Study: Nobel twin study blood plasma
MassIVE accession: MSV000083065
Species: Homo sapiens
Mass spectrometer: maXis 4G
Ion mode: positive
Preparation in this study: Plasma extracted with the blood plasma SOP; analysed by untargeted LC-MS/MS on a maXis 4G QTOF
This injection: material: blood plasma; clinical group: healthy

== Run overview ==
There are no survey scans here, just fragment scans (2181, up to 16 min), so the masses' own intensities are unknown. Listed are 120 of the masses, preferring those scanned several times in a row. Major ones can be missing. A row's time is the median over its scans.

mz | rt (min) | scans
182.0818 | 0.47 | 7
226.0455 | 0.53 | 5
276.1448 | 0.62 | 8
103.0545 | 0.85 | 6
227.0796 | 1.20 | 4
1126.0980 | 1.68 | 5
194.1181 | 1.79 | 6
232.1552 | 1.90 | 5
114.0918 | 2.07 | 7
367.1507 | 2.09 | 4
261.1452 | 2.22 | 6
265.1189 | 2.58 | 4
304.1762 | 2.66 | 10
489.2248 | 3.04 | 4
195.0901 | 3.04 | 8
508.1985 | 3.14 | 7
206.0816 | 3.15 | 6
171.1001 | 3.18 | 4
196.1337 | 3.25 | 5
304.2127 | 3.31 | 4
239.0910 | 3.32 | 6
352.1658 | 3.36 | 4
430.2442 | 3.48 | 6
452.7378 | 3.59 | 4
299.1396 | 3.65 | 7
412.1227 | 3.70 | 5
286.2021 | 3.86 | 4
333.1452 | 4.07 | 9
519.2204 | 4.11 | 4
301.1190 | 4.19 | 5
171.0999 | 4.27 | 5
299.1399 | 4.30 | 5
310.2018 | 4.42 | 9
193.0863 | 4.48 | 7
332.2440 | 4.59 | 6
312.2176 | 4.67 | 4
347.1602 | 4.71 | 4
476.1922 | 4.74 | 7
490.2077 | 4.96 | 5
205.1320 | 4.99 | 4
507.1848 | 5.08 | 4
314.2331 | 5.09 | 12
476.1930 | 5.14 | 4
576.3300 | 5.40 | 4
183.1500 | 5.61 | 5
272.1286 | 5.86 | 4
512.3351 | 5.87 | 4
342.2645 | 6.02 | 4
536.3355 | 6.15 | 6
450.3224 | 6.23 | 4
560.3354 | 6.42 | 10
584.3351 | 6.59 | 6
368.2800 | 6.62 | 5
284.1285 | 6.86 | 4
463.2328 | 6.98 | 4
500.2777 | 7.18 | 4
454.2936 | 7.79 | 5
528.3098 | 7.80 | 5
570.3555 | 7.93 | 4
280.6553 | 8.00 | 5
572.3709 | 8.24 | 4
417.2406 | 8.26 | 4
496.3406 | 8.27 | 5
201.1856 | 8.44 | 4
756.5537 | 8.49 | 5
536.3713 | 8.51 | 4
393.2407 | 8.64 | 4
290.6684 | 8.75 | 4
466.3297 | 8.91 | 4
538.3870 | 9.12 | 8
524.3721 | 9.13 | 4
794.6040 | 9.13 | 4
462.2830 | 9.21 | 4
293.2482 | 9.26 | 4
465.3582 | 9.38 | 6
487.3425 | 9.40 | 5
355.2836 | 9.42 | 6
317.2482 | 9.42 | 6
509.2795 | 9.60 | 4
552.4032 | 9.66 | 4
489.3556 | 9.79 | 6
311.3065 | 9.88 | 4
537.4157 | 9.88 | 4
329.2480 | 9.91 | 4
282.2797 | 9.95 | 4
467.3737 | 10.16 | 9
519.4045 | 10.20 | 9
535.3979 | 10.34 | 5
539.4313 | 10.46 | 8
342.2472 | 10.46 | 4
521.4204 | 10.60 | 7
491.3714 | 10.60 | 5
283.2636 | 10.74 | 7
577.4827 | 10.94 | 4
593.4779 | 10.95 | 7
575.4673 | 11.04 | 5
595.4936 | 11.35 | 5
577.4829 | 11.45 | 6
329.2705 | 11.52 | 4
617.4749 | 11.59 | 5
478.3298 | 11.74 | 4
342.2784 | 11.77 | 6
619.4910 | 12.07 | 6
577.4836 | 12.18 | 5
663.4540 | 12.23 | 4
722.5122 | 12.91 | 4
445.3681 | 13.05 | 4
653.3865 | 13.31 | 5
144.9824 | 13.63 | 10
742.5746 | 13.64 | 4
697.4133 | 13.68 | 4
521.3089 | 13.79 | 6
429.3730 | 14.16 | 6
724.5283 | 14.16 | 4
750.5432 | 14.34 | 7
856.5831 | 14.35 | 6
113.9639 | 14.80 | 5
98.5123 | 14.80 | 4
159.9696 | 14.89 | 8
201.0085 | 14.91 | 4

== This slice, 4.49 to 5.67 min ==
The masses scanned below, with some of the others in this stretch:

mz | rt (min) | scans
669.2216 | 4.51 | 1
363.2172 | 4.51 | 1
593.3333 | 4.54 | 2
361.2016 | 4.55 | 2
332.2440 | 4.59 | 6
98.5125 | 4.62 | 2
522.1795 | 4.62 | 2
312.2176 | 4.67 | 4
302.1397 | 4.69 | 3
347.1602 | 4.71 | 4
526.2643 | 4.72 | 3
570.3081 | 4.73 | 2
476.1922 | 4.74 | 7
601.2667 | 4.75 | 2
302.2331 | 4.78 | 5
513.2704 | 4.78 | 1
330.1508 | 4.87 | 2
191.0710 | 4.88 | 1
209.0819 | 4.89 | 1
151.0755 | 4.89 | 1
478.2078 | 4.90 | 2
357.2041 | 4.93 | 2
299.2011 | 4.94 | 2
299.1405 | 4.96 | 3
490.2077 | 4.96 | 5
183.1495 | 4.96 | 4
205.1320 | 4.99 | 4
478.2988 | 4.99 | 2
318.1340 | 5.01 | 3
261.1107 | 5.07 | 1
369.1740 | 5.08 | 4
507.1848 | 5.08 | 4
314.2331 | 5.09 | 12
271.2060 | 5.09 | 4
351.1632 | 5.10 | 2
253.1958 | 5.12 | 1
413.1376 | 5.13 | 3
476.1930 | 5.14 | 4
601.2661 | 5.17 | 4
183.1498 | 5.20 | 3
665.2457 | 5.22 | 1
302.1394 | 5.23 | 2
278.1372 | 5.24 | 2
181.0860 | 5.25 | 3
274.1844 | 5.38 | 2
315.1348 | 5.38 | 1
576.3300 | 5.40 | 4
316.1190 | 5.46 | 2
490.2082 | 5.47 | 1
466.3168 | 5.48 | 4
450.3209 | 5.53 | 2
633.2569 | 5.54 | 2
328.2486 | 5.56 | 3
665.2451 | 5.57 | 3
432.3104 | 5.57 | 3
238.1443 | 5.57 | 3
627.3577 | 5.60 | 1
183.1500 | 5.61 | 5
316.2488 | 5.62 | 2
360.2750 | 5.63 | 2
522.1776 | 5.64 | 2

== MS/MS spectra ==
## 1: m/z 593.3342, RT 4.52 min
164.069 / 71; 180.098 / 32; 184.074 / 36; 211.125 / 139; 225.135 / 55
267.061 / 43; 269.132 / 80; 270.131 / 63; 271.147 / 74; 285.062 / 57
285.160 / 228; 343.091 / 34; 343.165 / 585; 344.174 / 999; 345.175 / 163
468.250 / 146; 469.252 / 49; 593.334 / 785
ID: Ion C33H45N4O6+, likely [M+H]+ of C33H44N4O6; structure open.
Ranked candidates for C33H44N4O6 [M+H]+: CCC1=C(C)C(=O)NC1CC1=NC(=Cc2[nH]c(CC3NC(=O)C(CC)C3C)c(C)c2CCC(=O)O)C(CCC(=O)O)=C1C (in silico): 0.12; CCC=C(C)C(Cc1[nH]c(C=C2N=C(CC3NC(=O)C(C)=C3CC)C(C)=C2CCC(=O)O)c(CCC(=O)O)c1C)NC=O: 0.04; other: 0.84
Annotated peaks: 593.334 C33H45N4O6+ precursor; 468.250 C26H34N3O5+; 344.174 C19H24N2O4+•; 343.165 C19H23N2O4+; 285.160 C17H21N2O2+; 285.062 C13H9N4O4+; 267.061 C11H11N2O6+

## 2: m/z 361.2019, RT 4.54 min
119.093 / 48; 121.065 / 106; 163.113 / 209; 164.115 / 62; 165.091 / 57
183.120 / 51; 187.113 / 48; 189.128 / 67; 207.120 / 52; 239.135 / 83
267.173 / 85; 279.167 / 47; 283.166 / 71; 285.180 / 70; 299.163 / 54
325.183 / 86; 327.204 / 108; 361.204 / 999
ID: Ion C21H29O5+, likely [M+H]+ of C21H28O5; structure open.

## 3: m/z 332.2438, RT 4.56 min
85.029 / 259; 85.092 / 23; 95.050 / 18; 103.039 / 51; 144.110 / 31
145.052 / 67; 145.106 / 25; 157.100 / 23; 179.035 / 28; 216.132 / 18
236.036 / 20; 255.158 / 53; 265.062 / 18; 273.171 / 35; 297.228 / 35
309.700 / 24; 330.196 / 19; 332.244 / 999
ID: Ion formula probably C17H34NO5+.
Annotated peaks: 332.244 C17H34NO5+ precursor; 273.171 C14H25O5+; 103.039 C4H7O3+; 95.050 C6H7O+; 85.029 C4H5O2+

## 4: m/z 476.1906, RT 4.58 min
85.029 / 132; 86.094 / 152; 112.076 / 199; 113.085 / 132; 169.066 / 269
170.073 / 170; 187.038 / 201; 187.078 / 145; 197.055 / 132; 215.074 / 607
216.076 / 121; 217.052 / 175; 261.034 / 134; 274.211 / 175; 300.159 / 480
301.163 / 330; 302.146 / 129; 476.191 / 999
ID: Ion formula probably C24H30NO9+. A better scan would help confirm this.

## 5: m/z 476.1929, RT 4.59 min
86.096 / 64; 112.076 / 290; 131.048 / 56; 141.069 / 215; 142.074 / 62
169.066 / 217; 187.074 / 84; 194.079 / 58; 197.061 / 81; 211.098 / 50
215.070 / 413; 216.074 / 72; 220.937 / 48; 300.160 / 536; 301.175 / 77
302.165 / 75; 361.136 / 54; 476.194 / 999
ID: Ion formula probably C24H30NO9+. A better scan would help confirm this.
Annotated peaks: 476.194 C24H30NO9+ precursor; 300.160 C18H22NO3+; 215.070 C13H11O3+; 141.069 C11H9+; 112.076 C6H10NO+; 86.096 C5H12N+

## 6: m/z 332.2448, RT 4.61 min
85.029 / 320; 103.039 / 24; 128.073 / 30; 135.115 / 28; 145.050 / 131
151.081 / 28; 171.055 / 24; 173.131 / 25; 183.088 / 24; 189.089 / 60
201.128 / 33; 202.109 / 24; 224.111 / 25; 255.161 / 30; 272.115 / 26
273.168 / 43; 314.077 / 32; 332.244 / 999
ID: Ion formula C17H34NO5+; adduct and structure open. A better scan would help confirm this.
Annotated peaks: 332.244 C17H34NO5+ precursor; 202.109 C9H16NO4+; 201.128 C14H17O+; 145.050 C6H9O4+; 103.039 C4H7O3+; 85.029 C4H5O2+

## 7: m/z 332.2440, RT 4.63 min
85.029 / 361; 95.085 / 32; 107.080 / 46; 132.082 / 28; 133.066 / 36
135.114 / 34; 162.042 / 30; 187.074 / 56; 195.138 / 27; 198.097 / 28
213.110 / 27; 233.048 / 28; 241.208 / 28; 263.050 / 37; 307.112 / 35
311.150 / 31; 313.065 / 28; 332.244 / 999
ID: Ion formula probably C17H34NO5+.
Annotated peaks: 332.244 C17H34NO5+ precursor; 133.066 C9H9O+; 85.029 C4H5O2+

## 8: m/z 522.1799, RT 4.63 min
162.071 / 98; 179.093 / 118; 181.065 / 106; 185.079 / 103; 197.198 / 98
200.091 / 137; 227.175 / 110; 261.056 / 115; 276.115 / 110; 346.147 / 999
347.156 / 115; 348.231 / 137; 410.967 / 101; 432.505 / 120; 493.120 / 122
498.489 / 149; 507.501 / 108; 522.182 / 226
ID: Precursor loses C6H8O6 to 346.147.

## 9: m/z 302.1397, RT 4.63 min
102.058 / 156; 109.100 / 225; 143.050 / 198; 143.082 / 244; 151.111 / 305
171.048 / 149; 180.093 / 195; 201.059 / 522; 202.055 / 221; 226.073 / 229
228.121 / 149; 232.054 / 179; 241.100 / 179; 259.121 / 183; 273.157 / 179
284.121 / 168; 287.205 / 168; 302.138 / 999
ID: Ion formula C17H20NO4+; adduct and structure open. A better scan would help confirm this. Much of the strong signal is not assigned to this ion.

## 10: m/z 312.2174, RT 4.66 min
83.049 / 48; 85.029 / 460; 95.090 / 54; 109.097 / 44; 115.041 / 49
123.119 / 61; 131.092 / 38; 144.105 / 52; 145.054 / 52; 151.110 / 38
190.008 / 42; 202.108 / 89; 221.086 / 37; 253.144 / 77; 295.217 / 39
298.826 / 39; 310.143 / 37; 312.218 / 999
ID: Ion C17H30NO4+, likely [M+H]+ of C17H29NO4; structure open.
Annotated peaks: 312.218 C17H30NO4+ precursor; 253.144 C14H21O4+; 202.108 C9H16NO4+; 115.041 C8H5N+•; 85.029 C4H5O2+; 83.049 C5H7O+

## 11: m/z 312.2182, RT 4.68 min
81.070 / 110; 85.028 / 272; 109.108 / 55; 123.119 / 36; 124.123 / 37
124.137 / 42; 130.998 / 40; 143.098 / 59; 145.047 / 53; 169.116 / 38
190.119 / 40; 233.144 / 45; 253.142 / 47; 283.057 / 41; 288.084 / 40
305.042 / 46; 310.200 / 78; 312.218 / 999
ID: Ion formula C17H30NO4+; adduct and structure open. A better scan would help confirm this.

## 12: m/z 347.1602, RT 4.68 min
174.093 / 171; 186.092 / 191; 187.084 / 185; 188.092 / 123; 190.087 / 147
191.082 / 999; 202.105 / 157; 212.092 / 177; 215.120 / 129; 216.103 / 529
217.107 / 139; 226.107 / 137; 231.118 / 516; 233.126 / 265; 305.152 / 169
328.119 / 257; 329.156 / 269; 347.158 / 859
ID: Candidate ion formulas, none certain: C18H23N2O5+, score 0.77. The first would be C18H22N2O5 as [M+H]+. If C18H23N2O5+: assigned product ions: 305.152 C16H21N2O4+, 226.107 C11H16NO4+, 216.103 C13H14NO2+, 212.092 C10H14NO4+, 191.082 C10H11N2O2+, 190.087 C11H12NO2+, 188.092 C8H14NO4+, 186.092 C12H12NO+.

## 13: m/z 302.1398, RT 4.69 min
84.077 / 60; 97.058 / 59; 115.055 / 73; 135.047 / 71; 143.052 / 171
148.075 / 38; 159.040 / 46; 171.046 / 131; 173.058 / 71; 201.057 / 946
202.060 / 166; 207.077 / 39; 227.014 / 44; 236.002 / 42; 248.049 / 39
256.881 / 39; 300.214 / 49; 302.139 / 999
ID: Ion formula C17H20NO4+; adduct and structure open.

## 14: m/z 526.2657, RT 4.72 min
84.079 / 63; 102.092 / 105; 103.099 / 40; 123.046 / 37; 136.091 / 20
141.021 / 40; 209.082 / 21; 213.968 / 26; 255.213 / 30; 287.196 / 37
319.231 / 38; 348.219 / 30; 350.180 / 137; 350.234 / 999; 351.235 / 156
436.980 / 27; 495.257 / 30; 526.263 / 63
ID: Ion formula probably C26H40NO10+.
Annotated peaks: 526.263 C26H40NO10+ precursor; 350.234 C20H32NO4+; 102.092 C5H12NO+

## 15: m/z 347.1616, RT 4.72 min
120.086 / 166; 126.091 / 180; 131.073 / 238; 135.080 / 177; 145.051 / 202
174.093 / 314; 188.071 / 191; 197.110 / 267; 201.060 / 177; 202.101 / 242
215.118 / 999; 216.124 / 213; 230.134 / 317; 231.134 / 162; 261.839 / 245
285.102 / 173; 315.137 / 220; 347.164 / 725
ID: Precursor loses CH4O to 315.137.

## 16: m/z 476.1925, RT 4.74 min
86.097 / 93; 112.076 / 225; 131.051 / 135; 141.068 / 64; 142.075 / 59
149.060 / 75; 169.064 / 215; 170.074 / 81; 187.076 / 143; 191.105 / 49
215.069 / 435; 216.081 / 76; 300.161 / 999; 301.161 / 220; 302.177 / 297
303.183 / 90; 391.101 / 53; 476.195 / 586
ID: Ion formula probably C24H30NO9+.
Annotated peaks: 476.195 C24H30NO9+ precursor; 302.177 C18H24NO3+; 300.161 C18H22NO3+; 216.081 C16H10N+; 187.076 C12H11O2+; 149.060 C9H9O2+; 112.076 C6H10NO+; 86.097 C5H12N+

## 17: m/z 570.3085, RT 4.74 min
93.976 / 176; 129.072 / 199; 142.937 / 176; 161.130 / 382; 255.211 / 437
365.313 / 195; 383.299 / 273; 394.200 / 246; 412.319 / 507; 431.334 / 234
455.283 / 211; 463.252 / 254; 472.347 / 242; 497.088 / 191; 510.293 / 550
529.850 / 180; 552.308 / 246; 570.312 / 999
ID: Ion formula probably C29H48NO8S+. A better scan would help confirm this.

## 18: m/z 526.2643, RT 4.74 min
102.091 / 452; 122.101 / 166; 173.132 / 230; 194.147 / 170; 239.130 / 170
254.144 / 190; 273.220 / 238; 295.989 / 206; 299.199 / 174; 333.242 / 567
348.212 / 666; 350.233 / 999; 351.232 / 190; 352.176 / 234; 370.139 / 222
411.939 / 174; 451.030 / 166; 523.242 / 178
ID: Ion formula probably C26H40NO10+. A better scan would help confirm this.

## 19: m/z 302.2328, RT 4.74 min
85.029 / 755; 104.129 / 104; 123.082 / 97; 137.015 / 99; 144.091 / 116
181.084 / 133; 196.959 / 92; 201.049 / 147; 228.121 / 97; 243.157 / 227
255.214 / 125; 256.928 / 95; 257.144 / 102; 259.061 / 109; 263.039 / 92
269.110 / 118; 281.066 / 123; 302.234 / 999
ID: Ion formula probably C16H32NO4+.

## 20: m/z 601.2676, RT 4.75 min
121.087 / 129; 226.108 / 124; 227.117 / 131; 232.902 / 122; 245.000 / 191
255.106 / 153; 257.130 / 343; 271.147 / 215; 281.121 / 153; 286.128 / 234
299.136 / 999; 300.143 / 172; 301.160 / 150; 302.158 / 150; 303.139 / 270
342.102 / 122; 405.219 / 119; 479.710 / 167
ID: Ion formula probably C28H42N4NaO7S+.
Annotated peaks: 342.102 C15H20NO6S+; 281.121 C15H21O3S+; 245.000 C9H6N2NaO3S+; 226.108 C11H16NO4+; 121.087 C5H13O3+

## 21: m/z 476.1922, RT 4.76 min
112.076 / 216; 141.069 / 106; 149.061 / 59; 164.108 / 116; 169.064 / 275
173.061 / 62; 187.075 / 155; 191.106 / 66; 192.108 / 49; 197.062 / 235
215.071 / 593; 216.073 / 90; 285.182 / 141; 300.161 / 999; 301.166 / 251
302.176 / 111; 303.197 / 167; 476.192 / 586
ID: Ion C24H30NO9+, likely [M+H]+ of C24H29NO9; structure open.
Annotated peaks: 476.192 C24H30NO9+ precursor; 303.197 C19H27O3+; 302.176 C18H24NO3+; 300.161 C18H22NO3+; 215.071 C13H11O3+; 191.106 C12H15O2+; 173.061 C11H9O2+; 169.064 C12H9O+; 164.108 C10H14NO+; 149.061 C9H9O2+; 141.069 C11H9+; 112.076 C6H10NO+

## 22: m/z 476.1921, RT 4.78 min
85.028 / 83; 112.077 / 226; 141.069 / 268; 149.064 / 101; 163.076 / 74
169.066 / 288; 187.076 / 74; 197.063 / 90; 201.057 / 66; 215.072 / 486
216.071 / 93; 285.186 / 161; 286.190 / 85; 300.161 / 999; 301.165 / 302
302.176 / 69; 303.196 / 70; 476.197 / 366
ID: Ion formula probably C24H30NO9+.
Ranked candidates for C24H29NO9 [M+H]+: COc1ccc2c3c1OC1C(OC(=O)OCC4OC(O)C(O)C4O)=CCC4C(C2)N(C)CCC314: 0.07; CN1CCC23c4c5ccc(O)c4OC2C(COC2OC(C(=O)O)C(O)C(O)C2O)C=CC3C1C5: 0.03; other: 0.90
Annotated peaks: 476.197 C24H30NO9+ precursor; 303.196 C19H27O3+; 302.176 C18H24NO3+; 300.161 C18H22NO3+; 285.186 C19H25O2+; 216.071 C5H14NO8+; 187.076 C12H11O2+; 169.066 C12H9O+; 163.076 C10H11O2+; 85.028 C4H5O2+

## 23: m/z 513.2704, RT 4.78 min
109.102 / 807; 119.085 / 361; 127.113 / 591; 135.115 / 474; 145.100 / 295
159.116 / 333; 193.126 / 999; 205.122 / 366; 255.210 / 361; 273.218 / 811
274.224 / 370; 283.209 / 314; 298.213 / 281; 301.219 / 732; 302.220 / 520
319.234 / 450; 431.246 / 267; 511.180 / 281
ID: Fragments with one fitting formula: 127.113 C8H15O+, 109.102 C8H13+.

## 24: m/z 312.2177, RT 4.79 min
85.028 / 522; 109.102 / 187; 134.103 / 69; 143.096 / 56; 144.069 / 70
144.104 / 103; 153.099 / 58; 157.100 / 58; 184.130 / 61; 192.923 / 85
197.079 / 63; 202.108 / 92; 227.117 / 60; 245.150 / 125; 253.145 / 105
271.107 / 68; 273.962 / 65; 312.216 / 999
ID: Ion C17H30NO4+, likely [M+H]+ of C17H29NO4; structure open.

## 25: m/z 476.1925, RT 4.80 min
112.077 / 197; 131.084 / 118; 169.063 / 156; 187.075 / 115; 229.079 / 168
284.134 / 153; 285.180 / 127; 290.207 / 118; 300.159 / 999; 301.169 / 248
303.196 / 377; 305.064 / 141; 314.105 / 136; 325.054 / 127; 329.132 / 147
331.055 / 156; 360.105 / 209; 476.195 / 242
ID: Ion formula probably C24H30NO9+.

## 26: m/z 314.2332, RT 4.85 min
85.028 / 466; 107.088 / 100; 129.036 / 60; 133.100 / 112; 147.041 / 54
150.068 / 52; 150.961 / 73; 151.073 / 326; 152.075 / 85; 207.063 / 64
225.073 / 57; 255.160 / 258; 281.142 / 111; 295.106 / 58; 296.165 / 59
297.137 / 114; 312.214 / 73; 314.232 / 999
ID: Ion formula probably C17H32NO4+.

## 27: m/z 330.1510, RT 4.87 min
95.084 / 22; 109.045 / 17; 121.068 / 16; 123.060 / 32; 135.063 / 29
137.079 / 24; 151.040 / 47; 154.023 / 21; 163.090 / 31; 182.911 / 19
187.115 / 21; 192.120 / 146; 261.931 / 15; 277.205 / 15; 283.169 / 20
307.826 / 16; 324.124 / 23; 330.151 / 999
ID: Ion formula probably C19H21FNO3+.

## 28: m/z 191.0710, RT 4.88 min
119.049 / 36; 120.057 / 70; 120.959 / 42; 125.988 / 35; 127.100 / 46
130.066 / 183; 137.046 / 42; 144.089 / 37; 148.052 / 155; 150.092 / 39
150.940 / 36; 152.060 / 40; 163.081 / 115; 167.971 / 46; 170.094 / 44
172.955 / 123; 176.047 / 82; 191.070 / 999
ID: Fragments with one fitting formula: 130.066 C9H8N+. Often a marker: 130.066 (indole methylene); isomers are possible.

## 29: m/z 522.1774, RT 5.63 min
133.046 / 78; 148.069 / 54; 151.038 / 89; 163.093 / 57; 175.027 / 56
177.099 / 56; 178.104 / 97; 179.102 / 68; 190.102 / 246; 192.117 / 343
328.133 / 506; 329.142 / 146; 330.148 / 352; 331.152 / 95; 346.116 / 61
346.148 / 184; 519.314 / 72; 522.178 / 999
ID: Not annotated.

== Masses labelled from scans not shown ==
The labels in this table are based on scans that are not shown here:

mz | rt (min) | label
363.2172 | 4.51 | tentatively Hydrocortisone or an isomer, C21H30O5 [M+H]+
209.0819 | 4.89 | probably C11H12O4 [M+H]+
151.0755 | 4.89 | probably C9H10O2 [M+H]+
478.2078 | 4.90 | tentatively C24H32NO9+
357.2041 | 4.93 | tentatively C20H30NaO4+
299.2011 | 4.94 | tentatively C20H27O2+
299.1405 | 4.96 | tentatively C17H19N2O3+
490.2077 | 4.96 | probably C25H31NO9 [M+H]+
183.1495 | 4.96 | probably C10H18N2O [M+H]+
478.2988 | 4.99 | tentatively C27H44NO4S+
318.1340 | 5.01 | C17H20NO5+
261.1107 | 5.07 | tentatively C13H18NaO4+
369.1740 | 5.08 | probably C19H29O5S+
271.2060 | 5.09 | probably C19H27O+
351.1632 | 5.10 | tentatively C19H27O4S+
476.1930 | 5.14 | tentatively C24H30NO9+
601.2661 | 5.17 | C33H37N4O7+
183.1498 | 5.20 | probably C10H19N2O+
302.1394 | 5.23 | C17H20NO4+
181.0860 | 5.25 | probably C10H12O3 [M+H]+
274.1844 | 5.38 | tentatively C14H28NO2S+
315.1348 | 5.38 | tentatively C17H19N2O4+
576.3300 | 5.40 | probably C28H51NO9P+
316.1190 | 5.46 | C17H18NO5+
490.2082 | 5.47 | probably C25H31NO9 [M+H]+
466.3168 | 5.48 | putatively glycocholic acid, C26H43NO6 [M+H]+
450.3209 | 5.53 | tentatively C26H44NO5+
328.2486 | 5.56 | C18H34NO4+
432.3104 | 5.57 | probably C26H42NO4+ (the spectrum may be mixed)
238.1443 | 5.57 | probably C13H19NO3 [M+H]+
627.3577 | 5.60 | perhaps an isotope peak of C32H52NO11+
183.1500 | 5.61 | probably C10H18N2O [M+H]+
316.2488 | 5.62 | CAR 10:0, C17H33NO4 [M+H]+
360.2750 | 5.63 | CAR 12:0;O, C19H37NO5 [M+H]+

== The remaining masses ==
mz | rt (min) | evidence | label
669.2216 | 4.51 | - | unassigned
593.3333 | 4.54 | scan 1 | probably C33H44N4O6 [M+H]+
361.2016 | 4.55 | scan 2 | probably C21H28O5 [M+H]+
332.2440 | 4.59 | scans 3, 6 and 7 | tentatively C17H34NO5+
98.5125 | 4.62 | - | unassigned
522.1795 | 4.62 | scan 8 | unassigned
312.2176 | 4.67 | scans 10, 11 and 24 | probably C17H29NO4 [M+H]+
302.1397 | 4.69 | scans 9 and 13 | probably C17H20NO4+ (the spectrum may be mixed)
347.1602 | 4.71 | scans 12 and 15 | unassigned
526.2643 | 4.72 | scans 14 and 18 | tentatively C26H40NO10+
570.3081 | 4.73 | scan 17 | tentatively C29H48NO8S+
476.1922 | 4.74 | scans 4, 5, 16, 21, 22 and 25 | probably C24H29NO9 [M+H]+
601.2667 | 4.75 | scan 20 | tentatively C28H42N4NaO7S+
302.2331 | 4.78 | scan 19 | tentatively C16H32NO4+
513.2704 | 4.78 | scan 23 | unassigned
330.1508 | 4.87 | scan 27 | tentatively C19H21FNO3+
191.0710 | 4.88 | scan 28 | unassigned
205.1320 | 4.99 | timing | probably [M+Na]+ of the molecule that gives 183.1495 (C10H18N2O)
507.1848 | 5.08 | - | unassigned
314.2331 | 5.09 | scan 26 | tentatively C17H32NO4+
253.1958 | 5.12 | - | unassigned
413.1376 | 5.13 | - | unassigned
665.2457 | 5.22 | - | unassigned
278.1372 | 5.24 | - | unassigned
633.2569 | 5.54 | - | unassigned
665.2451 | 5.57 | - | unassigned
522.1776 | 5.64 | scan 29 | unassigned

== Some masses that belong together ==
- At 4.96 min, 2 masses probably come from one molecule, C10H18N2O: 183.1495 [M+H]+ and 205.1320 [M+Na]+.